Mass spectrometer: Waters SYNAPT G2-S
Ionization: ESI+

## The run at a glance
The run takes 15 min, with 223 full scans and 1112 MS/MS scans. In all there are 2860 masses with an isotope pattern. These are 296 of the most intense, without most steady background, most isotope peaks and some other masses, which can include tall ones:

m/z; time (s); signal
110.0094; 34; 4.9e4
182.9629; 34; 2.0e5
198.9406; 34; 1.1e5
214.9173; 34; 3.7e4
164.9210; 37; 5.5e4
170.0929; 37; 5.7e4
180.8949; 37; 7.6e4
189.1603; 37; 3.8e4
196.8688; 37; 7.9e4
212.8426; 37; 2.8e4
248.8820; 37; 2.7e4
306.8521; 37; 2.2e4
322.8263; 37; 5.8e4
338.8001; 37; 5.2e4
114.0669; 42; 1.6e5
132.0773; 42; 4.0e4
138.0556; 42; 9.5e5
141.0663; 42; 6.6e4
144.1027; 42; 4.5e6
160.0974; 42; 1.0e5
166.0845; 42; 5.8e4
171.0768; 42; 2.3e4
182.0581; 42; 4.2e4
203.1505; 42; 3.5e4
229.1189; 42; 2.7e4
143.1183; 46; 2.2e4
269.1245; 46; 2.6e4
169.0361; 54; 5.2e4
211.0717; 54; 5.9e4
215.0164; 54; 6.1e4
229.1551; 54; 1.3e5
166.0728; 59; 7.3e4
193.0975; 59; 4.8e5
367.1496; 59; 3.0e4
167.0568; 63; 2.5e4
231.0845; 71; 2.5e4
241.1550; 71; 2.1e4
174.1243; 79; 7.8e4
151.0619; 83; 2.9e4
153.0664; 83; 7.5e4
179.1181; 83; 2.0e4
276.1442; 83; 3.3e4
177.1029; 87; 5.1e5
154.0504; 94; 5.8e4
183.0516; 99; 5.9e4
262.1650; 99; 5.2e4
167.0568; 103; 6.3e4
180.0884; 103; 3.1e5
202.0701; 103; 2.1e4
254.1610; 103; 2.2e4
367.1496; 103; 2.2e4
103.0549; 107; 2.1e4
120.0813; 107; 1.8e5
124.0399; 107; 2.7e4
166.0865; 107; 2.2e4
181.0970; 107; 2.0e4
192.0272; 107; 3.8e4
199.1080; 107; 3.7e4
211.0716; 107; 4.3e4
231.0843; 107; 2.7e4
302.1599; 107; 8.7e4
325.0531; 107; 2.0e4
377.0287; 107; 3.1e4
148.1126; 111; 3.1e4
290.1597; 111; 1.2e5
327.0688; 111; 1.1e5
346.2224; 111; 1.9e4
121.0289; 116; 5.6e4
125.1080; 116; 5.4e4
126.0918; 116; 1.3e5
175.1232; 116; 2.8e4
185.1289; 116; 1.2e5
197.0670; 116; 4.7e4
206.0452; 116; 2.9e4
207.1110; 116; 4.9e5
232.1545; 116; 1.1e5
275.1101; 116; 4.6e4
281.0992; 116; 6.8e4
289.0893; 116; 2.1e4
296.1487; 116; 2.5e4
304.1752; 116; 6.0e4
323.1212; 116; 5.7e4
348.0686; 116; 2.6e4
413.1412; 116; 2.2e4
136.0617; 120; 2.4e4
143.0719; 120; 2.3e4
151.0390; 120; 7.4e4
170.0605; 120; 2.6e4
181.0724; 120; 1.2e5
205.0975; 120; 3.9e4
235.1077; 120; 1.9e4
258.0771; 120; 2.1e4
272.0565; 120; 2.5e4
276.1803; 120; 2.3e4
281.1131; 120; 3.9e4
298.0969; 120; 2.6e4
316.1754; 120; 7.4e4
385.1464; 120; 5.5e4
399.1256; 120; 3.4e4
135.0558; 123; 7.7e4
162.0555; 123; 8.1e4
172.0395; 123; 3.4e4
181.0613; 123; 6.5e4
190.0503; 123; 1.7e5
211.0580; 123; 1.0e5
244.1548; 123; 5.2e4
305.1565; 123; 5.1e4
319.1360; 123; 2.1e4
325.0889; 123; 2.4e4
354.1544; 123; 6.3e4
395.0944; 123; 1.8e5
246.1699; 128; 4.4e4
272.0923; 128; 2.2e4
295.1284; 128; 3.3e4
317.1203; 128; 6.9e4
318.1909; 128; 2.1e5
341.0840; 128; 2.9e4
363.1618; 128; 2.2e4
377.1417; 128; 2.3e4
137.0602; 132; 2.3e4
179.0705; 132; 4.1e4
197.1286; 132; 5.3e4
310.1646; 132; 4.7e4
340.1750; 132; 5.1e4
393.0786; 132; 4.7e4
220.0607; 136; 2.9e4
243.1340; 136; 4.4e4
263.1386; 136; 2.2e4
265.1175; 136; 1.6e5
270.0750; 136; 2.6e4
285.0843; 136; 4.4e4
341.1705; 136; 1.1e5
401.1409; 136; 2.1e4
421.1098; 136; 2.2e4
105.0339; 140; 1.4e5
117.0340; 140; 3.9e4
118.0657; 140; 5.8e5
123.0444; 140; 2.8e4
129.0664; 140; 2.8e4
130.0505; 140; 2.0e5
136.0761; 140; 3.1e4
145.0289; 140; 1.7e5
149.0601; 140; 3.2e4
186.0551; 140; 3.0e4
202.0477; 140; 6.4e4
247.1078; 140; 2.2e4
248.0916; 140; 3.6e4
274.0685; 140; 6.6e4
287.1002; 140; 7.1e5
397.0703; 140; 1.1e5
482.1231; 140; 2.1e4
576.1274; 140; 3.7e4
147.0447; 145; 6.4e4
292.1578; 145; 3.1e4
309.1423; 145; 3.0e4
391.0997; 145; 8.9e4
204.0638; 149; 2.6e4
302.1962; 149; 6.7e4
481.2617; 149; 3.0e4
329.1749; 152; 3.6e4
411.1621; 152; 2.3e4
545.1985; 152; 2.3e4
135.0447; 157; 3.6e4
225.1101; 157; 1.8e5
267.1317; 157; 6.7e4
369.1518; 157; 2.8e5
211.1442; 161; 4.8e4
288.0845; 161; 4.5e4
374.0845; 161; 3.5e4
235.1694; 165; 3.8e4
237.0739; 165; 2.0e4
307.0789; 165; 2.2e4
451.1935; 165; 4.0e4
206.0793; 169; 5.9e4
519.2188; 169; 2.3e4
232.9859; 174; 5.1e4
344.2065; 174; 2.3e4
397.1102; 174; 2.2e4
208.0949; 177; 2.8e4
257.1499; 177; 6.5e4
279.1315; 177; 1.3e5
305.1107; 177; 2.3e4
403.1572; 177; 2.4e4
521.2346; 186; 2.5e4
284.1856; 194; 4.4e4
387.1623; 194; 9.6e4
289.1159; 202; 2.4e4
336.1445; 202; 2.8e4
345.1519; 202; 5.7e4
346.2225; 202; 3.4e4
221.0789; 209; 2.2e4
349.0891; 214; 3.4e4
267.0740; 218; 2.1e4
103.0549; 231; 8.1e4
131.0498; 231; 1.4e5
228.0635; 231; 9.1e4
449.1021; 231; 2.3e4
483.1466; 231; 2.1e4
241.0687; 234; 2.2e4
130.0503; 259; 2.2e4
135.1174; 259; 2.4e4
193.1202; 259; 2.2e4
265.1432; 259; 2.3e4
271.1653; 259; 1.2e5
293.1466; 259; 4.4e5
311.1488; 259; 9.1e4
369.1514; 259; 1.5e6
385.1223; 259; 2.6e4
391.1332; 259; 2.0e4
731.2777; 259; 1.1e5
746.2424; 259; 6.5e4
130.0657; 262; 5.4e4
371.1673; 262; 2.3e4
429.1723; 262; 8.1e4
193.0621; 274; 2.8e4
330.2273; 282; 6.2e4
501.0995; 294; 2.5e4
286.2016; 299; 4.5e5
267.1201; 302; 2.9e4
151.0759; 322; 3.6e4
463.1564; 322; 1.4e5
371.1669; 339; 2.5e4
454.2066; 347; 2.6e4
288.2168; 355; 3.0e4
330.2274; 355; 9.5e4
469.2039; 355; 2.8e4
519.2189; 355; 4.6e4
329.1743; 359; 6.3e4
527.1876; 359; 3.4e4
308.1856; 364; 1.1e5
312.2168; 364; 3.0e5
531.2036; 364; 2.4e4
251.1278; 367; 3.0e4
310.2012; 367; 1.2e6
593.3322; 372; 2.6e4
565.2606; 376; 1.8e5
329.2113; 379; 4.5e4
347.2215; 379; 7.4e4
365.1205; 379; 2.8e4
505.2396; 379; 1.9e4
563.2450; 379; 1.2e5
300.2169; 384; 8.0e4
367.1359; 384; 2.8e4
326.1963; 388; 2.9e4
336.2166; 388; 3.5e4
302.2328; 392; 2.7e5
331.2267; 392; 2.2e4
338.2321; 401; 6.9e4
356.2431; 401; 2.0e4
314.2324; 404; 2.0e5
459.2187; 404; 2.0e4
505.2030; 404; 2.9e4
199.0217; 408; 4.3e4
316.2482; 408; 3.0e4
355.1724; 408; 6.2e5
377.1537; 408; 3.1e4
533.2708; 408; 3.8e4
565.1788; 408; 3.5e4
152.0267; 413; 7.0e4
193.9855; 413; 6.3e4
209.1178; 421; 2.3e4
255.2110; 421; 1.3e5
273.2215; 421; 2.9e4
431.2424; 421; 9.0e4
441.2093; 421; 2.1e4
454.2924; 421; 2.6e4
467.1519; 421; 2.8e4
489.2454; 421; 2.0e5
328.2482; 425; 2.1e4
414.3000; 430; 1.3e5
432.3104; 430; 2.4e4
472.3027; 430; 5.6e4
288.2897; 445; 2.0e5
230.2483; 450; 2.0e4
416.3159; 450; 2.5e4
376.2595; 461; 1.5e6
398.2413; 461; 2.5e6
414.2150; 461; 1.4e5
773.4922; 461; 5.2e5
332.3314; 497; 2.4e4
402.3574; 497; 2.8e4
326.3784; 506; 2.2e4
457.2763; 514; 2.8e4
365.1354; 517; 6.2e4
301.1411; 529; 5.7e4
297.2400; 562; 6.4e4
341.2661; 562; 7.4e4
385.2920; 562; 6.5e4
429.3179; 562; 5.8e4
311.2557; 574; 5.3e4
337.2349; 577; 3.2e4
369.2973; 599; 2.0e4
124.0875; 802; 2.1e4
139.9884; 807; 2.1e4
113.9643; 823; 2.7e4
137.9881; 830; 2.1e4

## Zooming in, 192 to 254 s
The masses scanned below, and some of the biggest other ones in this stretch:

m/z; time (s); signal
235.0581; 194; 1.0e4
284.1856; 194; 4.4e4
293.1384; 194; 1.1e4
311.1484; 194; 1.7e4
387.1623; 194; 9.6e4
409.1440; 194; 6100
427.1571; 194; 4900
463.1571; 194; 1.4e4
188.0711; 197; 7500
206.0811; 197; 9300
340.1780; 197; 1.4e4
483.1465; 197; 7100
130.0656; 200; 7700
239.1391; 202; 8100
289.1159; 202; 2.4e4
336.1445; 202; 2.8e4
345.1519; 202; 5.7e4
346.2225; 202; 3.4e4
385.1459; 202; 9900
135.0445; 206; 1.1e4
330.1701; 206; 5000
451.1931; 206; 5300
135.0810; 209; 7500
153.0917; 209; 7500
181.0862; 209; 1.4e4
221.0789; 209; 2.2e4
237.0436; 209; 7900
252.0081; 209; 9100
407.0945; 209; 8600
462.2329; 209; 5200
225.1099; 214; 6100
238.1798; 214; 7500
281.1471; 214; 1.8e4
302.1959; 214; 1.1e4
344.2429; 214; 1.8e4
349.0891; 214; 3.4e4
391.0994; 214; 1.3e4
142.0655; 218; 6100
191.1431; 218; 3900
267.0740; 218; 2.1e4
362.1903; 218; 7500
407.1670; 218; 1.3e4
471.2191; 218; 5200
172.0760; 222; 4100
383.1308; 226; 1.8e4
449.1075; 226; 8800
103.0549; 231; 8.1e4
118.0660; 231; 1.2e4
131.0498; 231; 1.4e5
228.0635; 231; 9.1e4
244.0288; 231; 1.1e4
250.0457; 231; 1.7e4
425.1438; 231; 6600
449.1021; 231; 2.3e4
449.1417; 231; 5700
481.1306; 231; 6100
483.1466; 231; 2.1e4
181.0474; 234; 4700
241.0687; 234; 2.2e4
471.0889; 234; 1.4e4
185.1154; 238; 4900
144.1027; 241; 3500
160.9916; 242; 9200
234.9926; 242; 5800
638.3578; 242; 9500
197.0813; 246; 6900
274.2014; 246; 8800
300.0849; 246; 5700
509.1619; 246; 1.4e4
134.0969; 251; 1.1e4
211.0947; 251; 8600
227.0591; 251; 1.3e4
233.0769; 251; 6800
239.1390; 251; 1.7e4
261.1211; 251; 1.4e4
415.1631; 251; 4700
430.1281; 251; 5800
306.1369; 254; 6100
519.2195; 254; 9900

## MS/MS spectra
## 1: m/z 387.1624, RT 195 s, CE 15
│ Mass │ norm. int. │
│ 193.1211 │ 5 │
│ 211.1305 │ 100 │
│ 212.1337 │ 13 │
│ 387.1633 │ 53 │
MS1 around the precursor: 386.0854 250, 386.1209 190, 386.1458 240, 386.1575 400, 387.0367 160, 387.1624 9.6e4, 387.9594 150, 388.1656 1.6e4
Ion formula probably C16H28NaO9+. This ion alone may not settle the call.
Peaks: 387.1633 C16H28NaO9+ precursor; 211.1305 C10H20NaO3+ (loss of C6H8O6)

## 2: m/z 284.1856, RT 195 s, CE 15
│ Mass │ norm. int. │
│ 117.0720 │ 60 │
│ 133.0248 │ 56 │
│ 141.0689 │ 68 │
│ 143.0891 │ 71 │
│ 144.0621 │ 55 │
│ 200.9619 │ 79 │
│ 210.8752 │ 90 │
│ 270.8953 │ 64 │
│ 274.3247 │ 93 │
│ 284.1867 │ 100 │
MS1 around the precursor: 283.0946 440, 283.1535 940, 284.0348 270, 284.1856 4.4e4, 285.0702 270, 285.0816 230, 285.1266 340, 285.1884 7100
Ion formula probably C15H26NO4+. This scan alone may not settle the call. Some main peaks are unassigned, so the spectrum may be mixed.

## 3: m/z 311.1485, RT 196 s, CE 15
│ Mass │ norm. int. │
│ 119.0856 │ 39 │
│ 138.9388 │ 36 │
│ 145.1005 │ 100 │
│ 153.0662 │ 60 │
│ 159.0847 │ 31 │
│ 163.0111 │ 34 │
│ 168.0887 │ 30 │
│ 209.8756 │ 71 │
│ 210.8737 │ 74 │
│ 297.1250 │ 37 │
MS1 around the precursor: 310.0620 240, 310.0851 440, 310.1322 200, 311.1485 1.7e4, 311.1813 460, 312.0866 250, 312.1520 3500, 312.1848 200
Ion formula probably C16H23O6+. This ion alone may not settle the call. Some main peaks are unassigned, so the spectrum may be mixed.

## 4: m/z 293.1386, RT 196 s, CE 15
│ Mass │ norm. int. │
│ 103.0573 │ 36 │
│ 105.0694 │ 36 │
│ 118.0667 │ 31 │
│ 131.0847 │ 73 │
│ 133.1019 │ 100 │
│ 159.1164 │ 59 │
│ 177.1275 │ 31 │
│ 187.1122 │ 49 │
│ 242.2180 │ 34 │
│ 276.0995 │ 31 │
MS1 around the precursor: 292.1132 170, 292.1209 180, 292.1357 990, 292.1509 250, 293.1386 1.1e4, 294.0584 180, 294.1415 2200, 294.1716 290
Ion formula probably C16H21O5+. Some main peaks are unassigned, so the spectrum may be mixed.

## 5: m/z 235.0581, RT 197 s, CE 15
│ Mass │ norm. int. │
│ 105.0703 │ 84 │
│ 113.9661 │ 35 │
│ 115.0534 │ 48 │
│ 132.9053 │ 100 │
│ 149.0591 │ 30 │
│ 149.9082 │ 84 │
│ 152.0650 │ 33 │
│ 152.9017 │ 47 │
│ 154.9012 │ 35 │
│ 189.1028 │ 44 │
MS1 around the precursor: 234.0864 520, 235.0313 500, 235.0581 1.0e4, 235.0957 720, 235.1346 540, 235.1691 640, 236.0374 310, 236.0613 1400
Precursor loses C3H2O3 to 149.0591. Small ions: 105.0703 C8H9+.

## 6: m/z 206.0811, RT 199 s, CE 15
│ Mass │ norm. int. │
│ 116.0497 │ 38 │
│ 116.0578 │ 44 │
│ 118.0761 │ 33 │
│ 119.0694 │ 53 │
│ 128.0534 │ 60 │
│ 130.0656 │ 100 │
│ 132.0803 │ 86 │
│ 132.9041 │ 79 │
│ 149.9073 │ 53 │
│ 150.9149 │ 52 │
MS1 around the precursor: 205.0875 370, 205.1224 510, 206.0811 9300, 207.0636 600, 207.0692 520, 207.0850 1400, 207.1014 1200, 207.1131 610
The ion is C11H12NO3+. Some main peaks are unassigned, so the spectrum may be mixed.

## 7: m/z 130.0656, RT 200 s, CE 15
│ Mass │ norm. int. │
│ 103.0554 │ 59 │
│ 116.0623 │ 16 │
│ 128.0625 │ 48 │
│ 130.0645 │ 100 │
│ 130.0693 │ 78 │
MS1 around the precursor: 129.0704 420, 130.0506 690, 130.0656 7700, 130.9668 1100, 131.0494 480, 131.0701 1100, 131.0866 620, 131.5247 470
The ion is C9H8N+. May be an in-source fragment.

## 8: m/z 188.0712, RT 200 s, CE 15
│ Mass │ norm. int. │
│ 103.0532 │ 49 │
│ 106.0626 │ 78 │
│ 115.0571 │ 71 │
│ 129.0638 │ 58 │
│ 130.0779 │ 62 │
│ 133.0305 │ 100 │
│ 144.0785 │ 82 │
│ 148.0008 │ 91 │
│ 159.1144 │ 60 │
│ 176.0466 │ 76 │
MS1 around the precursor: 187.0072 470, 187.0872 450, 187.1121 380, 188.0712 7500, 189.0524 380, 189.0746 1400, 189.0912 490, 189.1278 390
The ion is C11H10NO2+. This scan alone may not settle the call. Some main peaks are unassigned, so the spectrum may be mixed.

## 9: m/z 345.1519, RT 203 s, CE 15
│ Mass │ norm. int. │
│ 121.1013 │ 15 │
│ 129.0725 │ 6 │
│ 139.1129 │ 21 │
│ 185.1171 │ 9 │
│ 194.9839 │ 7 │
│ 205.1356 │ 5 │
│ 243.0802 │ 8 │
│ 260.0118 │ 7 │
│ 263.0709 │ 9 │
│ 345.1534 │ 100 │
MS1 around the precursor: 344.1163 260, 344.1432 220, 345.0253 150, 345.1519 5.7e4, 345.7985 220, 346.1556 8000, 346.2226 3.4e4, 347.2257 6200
Small ions: 139.1129 C9H15O+, 121.1013 C9H13+.

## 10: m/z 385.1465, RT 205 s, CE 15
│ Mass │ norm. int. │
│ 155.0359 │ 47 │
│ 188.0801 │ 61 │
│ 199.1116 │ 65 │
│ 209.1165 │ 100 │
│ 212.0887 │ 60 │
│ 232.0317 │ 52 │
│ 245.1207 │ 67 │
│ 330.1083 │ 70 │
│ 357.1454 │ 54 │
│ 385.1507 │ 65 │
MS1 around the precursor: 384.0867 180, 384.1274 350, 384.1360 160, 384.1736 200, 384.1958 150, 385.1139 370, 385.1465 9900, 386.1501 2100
The ion is C16H26NaO9+. This scan alone may not settle the call.

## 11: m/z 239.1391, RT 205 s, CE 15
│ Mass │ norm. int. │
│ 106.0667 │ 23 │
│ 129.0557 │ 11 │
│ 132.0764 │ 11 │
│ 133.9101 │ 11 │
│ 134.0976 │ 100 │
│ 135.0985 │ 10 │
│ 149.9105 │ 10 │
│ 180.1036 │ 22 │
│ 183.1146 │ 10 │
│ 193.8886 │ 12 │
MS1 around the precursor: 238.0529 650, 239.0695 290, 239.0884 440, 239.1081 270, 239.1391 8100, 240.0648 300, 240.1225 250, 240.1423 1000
Likely formula C12H18N2O3 ([M+H]+, ion C12H19N2O3+). Class: Carboxylic acids and derivatives. This scan alone may not settle the call.
Peaks: 180.1036 C10H14NO2+ (loss of C2H5NO); 134.0976 C9H12N+ (loss of C3H7NO3); 129.0557 C6H9O3+ (loss of C6H10N2); 106.0667 C7H8N+ (loss of C5H11NO3)
Candidates for C12H18N2O3 [M+H]+, with the chance of each: CC(=O)NC(CCCCn1cccc1)C(=O)O (in silico) 19%; not listed 81%

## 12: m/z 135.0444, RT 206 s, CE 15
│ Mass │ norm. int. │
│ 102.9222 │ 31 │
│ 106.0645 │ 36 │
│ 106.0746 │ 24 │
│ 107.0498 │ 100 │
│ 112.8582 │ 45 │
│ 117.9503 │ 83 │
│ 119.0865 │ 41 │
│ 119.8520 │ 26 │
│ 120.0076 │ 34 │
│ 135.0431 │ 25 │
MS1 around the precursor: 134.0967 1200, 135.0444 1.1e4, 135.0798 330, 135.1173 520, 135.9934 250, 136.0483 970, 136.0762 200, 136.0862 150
Ion formula probably C8H7O2+. Some main peaks are unassigned, so the spectrum may be mixed.

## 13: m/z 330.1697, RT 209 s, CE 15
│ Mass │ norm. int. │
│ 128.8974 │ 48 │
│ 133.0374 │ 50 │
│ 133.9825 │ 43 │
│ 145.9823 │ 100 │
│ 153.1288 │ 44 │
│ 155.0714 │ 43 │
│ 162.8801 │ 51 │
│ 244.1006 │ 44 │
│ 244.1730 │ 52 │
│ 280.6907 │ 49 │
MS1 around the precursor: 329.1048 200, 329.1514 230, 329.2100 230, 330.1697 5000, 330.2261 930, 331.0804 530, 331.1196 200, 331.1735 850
Ion formula probably C19H24NO4+. This scan alone may not settle the call. Some main peaks are unassigned, so the spectrum may be mixed.

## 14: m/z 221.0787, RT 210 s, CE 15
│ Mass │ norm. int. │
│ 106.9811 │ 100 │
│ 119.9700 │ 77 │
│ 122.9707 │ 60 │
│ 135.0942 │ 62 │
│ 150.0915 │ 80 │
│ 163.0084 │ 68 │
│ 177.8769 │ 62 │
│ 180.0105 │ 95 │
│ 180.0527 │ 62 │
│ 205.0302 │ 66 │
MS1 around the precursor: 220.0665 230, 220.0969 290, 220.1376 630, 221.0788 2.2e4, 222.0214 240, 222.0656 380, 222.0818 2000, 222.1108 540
Ion formula probably C10H14NaO4+. The call may need more than this one scan. Some main peaks are unassigned, so the spectrum may be mixed.

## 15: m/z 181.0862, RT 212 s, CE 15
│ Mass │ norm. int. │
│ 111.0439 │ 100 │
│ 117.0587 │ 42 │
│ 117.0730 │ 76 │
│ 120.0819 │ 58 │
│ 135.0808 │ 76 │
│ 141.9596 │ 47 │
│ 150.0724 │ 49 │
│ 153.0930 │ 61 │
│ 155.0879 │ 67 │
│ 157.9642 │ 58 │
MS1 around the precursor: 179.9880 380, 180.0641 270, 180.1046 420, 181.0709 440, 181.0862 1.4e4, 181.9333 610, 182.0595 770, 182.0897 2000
Precursor loses CH2O2 to 135.0808. Small ions: 120.0819 C8H10N+. Often a marker: 120.0819 (phenylalanine immonium); isomers are possible.

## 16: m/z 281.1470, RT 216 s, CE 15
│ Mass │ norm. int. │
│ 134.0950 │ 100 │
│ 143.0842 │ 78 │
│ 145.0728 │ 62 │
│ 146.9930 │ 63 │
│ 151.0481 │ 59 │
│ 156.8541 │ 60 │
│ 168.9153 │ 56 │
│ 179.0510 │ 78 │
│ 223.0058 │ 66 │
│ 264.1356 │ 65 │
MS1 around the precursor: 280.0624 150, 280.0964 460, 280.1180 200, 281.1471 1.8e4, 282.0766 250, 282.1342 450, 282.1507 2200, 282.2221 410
Ion formula probably C12H22N2NaO4+. This ion alone may not settle the call. Some main peaks are unassigned, so the spectrum may be mixed.

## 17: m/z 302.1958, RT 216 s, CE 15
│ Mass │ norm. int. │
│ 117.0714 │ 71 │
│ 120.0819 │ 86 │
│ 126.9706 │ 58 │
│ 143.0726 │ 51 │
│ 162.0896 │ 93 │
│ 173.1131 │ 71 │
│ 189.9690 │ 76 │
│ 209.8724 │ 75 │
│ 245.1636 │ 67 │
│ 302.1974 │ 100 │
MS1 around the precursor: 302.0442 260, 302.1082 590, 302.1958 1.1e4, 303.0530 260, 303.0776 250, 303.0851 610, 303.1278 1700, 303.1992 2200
Ion formula probably C15H28NO5+. This ion alone may not settle the call. Some main peaks are unassigned, so the spectrum may be mixed.

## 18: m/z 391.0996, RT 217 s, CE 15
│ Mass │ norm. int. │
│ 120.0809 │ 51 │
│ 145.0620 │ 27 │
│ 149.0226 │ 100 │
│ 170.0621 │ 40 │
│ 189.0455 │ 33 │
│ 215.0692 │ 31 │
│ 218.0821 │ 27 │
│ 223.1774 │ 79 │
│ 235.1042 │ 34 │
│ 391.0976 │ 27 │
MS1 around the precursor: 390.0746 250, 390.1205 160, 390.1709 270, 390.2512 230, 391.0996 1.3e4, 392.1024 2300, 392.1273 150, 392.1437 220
Precursor loses C6H8O6 to 215.0692. Small ions: 120.0809 C8H10N+. Often a marker: 120.0809 (phenylalanine immonium); isomers are possible.

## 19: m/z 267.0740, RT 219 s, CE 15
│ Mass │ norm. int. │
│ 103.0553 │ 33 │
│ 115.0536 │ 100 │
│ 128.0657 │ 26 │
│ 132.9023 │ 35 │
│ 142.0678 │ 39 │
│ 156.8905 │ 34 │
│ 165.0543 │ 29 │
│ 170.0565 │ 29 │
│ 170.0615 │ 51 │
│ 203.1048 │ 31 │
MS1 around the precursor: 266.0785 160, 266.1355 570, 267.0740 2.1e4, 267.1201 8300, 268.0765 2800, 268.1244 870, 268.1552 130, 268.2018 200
Ion formula probably C13H12N2NaO3+. This scan alone may not settle the call. Some main peaks are unassigned, so the spectrum may be mixed.

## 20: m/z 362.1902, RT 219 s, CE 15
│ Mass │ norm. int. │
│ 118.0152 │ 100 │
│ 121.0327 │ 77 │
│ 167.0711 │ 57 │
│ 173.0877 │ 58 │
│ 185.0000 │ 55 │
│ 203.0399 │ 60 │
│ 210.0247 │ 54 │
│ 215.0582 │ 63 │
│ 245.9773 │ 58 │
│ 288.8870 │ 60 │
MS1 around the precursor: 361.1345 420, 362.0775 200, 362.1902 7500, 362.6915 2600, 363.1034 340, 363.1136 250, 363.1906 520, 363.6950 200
No confident match or formula.

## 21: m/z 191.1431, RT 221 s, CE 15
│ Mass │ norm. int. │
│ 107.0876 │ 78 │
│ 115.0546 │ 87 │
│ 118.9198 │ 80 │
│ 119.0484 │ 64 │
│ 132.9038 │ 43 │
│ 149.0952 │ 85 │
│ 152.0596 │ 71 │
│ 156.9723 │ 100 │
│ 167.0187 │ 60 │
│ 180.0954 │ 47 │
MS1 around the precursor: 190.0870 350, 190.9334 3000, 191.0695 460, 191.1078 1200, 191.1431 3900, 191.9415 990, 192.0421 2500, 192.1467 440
No annotation. The spectrum may be mixed.

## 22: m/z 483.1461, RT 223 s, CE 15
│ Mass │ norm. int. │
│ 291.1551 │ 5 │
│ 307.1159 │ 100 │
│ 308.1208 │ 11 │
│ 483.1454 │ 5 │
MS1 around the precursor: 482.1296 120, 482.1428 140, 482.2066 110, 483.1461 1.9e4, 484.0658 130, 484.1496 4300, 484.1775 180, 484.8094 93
Ion formula probably C20H28NaO12+.
Peaks: 483.1454 C20H28NaO12+ precursor; 307.1159 C14H20NaO6+ (loss of C6H8O6); 291.1551 C15H24NaO4+ (loss of C5H4O8)

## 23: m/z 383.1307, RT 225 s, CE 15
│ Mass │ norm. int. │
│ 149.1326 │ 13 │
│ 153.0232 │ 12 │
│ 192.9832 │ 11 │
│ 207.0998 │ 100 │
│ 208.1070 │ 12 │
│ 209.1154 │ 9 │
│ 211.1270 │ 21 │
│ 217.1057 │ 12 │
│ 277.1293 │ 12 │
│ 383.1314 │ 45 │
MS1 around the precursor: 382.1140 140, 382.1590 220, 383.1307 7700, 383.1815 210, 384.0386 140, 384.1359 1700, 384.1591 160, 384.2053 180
Ion formula probably C16H24NaO9+.
Peaks: 383.1314 C16H24NaO9+ precursor; 277.1293 C12H21O7+ (loss of C4H3NaO2); 209.1154 C10H18NaO3+ (loss of C6H6O6); 207.0998 C10H16NaO3+ (loss of C6H8O6); 149.1326 C11H17+

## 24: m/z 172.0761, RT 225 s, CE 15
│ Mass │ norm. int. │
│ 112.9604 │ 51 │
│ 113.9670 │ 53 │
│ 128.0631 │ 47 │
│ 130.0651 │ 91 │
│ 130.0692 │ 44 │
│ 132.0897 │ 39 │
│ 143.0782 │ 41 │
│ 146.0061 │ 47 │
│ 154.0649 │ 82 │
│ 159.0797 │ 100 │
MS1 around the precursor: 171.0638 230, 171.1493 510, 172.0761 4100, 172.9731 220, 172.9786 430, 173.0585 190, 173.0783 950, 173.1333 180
The ion is C11H10NO+. This scan alone may not settle the call. Some main peaks are unassigned, so the spectrum may be mixed.

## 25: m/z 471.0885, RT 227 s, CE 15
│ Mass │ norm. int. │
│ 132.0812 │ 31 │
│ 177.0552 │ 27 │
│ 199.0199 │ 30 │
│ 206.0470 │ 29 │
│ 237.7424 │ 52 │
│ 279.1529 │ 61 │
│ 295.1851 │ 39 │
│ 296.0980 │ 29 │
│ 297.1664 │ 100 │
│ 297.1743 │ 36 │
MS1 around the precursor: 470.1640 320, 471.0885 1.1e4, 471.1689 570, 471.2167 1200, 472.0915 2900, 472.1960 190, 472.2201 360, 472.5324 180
Ion formula probably C21H20NaO11+. This scan alone may not settle the call. Some main peaks are unassigned, so the spectrum may be mixed.

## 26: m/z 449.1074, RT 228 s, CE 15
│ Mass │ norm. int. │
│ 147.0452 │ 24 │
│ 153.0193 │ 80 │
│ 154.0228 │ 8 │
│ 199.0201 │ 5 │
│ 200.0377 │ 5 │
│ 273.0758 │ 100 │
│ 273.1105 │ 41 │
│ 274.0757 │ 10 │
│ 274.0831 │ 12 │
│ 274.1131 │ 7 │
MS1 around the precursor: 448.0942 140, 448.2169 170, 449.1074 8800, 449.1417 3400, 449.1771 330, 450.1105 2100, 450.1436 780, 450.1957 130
The ion is C21H21O11+. Class: Flavonoids.
Peaks: 273.1105 C16H17O4+ (loss of C5H4O7); 273.0758 C15H13O5+ (loss of C6H8O6); 153.0193 C7H5O4+; 147.0452 C9H7O2+

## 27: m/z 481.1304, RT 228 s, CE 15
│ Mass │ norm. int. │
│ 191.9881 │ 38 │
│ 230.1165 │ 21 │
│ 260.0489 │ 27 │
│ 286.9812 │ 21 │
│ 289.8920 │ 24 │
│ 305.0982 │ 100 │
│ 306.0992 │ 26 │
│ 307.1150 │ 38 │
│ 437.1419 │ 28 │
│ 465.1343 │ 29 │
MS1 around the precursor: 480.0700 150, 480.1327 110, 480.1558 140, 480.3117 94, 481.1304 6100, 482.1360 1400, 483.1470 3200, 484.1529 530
Precursor loses CO2 to 437.1419, C6H8O6 to 305.0982.

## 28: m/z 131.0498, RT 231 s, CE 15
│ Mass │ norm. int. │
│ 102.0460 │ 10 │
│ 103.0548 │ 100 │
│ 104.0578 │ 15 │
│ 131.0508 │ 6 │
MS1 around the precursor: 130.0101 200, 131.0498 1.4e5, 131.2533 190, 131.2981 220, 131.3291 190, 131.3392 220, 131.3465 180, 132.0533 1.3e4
The ion is C9H7O+. This scan alone may not settle the call.
Peaks: 131.0508 C9H7O+ precursor; 103.0548 C8H7+ (loss of CO)

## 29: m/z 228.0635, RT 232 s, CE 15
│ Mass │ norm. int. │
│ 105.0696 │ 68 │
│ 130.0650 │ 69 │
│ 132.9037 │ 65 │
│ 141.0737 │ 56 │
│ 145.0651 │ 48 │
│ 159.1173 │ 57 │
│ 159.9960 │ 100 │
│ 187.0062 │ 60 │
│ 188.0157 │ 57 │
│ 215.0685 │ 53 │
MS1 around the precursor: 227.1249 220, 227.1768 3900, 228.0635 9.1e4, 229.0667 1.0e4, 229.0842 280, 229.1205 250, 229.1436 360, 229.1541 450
No confident match or formula.

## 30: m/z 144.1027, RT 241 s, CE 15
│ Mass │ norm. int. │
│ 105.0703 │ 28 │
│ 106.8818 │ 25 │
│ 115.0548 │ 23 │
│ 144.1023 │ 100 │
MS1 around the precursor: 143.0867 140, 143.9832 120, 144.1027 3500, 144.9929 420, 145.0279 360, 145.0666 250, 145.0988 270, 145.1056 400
Ion formula probably C7H14NO2+.

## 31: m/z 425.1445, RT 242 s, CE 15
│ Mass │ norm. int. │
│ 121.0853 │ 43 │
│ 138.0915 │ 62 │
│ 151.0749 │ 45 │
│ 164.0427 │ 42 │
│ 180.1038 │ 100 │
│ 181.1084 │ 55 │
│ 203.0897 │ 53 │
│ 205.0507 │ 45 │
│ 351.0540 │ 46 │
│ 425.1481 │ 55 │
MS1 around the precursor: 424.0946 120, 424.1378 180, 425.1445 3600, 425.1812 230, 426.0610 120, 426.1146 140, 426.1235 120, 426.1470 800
Ion formula probably C20H25O10+. This scan alone may not settle the call. Some main peaks are unassigned, so the spectrum may be mixed.

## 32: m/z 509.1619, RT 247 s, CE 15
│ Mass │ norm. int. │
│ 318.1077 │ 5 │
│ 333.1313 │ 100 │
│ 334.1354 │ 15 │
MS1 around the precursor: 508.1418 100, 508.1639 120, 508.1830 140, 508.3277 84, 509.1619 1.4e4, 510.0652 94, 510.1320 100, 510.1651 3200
Ion formula probably C22H30NaO12+. This scan alone may not settle the call.
Peaks: 333.1313 C16H22NaO6+ (loss of C6H8O6)

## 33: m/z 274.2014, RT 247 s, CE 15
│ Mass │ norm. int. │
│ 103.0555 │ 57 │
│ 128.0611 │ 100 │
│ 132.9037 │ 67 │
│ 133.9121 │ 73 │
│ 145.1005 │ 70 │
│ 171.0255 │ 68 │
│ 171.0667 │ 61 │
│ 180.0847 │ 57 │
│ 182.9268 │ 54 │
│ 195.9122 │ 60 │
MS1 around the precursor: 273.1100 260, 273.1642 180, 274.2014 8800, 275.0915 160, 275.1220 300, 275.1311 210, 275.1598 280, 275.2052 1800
Not annotated.

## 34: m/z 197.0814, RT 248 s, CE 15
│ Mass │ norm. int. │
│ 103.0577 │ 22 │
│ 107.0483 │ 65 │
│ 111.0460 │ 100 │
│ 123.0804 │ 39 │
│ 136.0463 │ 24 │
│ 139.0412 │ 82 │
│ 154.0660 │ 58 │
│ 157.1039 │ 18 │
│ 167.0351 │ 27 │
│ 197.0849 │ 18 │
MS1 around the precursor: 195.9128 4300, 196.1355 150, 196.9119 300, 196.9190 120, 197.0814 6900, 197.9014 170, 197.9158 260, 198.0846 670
Ion formula probably C10H13O4+. Some main peaks are unassigned, so the spectrum may be mixed.

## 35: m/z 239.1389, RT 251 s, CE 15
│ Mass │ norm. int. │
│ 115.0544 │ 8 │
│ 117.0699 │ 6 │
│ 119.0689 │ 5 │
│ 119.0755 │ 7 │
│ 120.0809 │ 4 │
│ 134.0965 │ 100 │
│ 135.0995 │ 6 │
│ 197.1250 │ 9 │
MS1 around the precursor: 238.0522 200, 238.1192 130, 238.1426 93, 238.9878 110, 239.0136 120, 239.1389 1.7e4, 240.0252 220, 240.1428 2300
Likely formula C12H18N2O3 ([M+H]+, ion C12H19N2O3+). This scan alone may not settle the call.
Peaks: 134.0965 C9H12N+ (loss of C3H7NO3); 120.0809 C8H10N+ (loss of C4H9NO3); 117.0699 C9H9+ (loss of C3H10N2O3); 115.0544 C9H7+

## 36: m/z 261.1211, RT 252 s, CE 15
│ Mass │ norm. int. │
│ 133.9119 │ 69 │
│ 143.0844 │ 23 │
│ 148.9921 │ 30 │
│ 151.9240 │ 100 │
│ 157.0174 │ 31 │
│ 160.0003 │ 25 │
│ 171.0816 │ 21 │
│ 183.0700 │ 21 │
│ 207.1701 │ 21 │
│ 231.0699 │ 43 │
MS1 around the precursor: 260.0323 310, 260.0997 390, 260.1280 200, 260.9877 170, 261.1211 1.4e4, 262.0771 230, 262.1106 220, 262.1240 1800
Comes out with scan 35, and the two masses fit one molecule, C12H18N2O3, as [M+H]+ there and [M+Na]+ here. That would make the ion C12H18N2NaO3+.

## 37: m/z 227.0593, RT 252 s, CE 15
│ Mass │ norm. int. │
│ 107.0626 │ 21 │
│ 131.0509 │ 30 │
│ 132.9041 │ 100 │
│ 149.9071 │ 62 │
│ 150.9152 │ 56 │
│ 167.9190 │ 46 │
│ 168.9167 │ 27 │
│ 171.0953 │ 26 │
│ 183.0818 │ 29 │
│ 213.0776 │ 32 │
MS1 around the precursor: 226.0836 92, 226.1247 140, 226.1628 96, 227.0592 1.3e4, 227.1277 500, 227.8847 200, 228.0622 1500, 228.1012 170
Ion formula probably C8H11N4O2S+. This scan alone may not settle the call. Some main peaks are unassigned, so the spectrum may be mixed.

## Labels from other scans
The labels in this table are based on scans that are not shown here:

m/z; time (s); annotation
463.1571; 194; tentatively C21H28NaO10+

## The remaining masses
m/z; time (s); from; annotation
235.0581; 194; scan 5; unassigned
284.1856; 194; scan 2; tentatively C15H26NO4+ (the spectrum may be mixed)
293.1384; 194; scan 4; tentatively C16H21O5+ (the spectrum may be mixed)
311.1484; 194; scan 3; tentatively C16H23O6+ (the spectrum may be mixed)
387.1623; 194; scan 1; tentatively C16H28NaO9+
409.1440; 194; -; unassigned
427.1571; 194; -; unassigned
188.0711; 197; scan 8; probably C11H10NO2+ (the spectrum may be mixed)
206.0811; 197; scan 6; probably C11H12NO3+ (the spectrum may be mixed)
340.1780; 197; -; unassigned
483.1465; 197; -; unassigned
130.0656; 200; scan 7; probably C9H8N+
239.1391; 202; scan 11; probably C12H18N2O3 [M+H]+
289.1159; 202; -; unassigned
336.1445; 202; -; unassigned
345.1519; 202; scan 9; unassigned
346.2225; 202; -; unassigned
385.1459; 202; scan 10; probably C16H26NaO9+
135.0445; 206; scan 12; tentatively C8H7O2+ (the spectrum may be mixed)
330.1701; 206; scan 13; tentatively C19H24NO4+ (the spectrum may be mixed)
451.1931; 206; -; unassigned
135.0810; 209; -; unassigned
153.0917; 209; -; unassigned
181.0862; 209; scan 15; unassigned
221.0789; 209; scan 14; tentatively C10H14NaO4+ (the spectrum may be mixed)
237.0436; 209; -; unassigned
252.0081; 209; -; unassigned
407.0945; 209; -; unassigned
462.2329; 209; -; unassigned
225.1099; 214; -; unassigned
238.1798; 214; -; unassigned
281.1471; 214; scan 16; tentatively C12H22N2NaO4+ (the spectrum may be mixed)
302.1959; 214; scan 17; tentatively C15H28NO5+ (the spectrum may be mixed)
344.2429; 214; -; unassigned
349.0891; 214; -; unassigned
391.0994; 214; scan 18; unassigned
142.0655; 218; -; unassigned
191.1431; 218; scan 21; unassigned
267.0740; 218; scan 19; tentatively C13H12N2NaO3+ (the spectrum may be mixed)
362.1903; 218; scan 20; unassigned
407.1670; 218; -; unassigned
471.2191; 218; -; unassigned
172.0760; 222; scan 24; probably C11H10NO+ (the spectrum may be mixed)
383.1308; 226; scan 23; tentatively C16H24NaO9+
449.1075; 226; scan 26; C21H21O11+
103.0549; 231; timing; probably an in-source fragment of the molecule that gives 131.0498 (C9H7O+)
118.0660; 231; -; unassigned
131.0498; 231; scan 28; probably C9H7O+
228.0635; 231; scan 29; unassigned
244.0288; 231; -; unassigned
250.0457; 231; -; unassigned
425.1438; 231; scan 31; tentatively C20H25O10+ (the spectrum may be mixed)
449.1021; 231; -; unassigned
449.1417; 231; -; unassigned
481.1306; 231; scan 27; unassigned
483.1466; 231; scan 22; tentatively C20H28NaO12+
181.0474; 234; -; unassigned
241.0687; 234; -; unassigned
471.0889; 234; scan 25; tentatively C21H20NaO11+ (the spectrum may be mixed)
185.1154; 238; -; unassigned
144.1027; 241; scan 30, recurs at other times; tentatively C7H14NO2+ (perhaps background, or a peak's tail)
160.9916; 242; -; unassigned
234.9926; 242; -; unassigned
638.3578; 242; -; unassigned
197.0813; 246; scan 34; tentatively C10H13O4+ (the spectrum may be mixed)
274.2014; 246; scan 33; unassigned
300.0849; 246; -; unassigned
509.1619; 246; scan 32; tentatively C22H30NaO12+
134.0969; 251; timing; probably an in-source fragment of the molecule that gives 239.1390 (C12H18N2O3)
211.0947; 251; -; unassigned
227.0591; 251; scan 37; tentatively C8H11N4O2S+ (the spectrum may be mixed)
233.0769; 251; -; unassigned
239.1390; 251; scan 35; probably C12H18N2O3 [M+H]+
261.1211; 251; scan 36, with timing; probably [M+Na]+ of the molecule that gives 239.1390 (C12H18N2O3)
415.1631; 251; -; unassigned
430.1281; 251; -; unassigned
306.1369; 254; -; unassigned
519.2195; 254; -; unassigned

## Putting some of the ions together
- At 251 s, 3 masses probably come from one molecule, C12H18N2O3: 239.1390 [M+H]+, 261.1211 [M+Na]+ and 134.0969 fragment.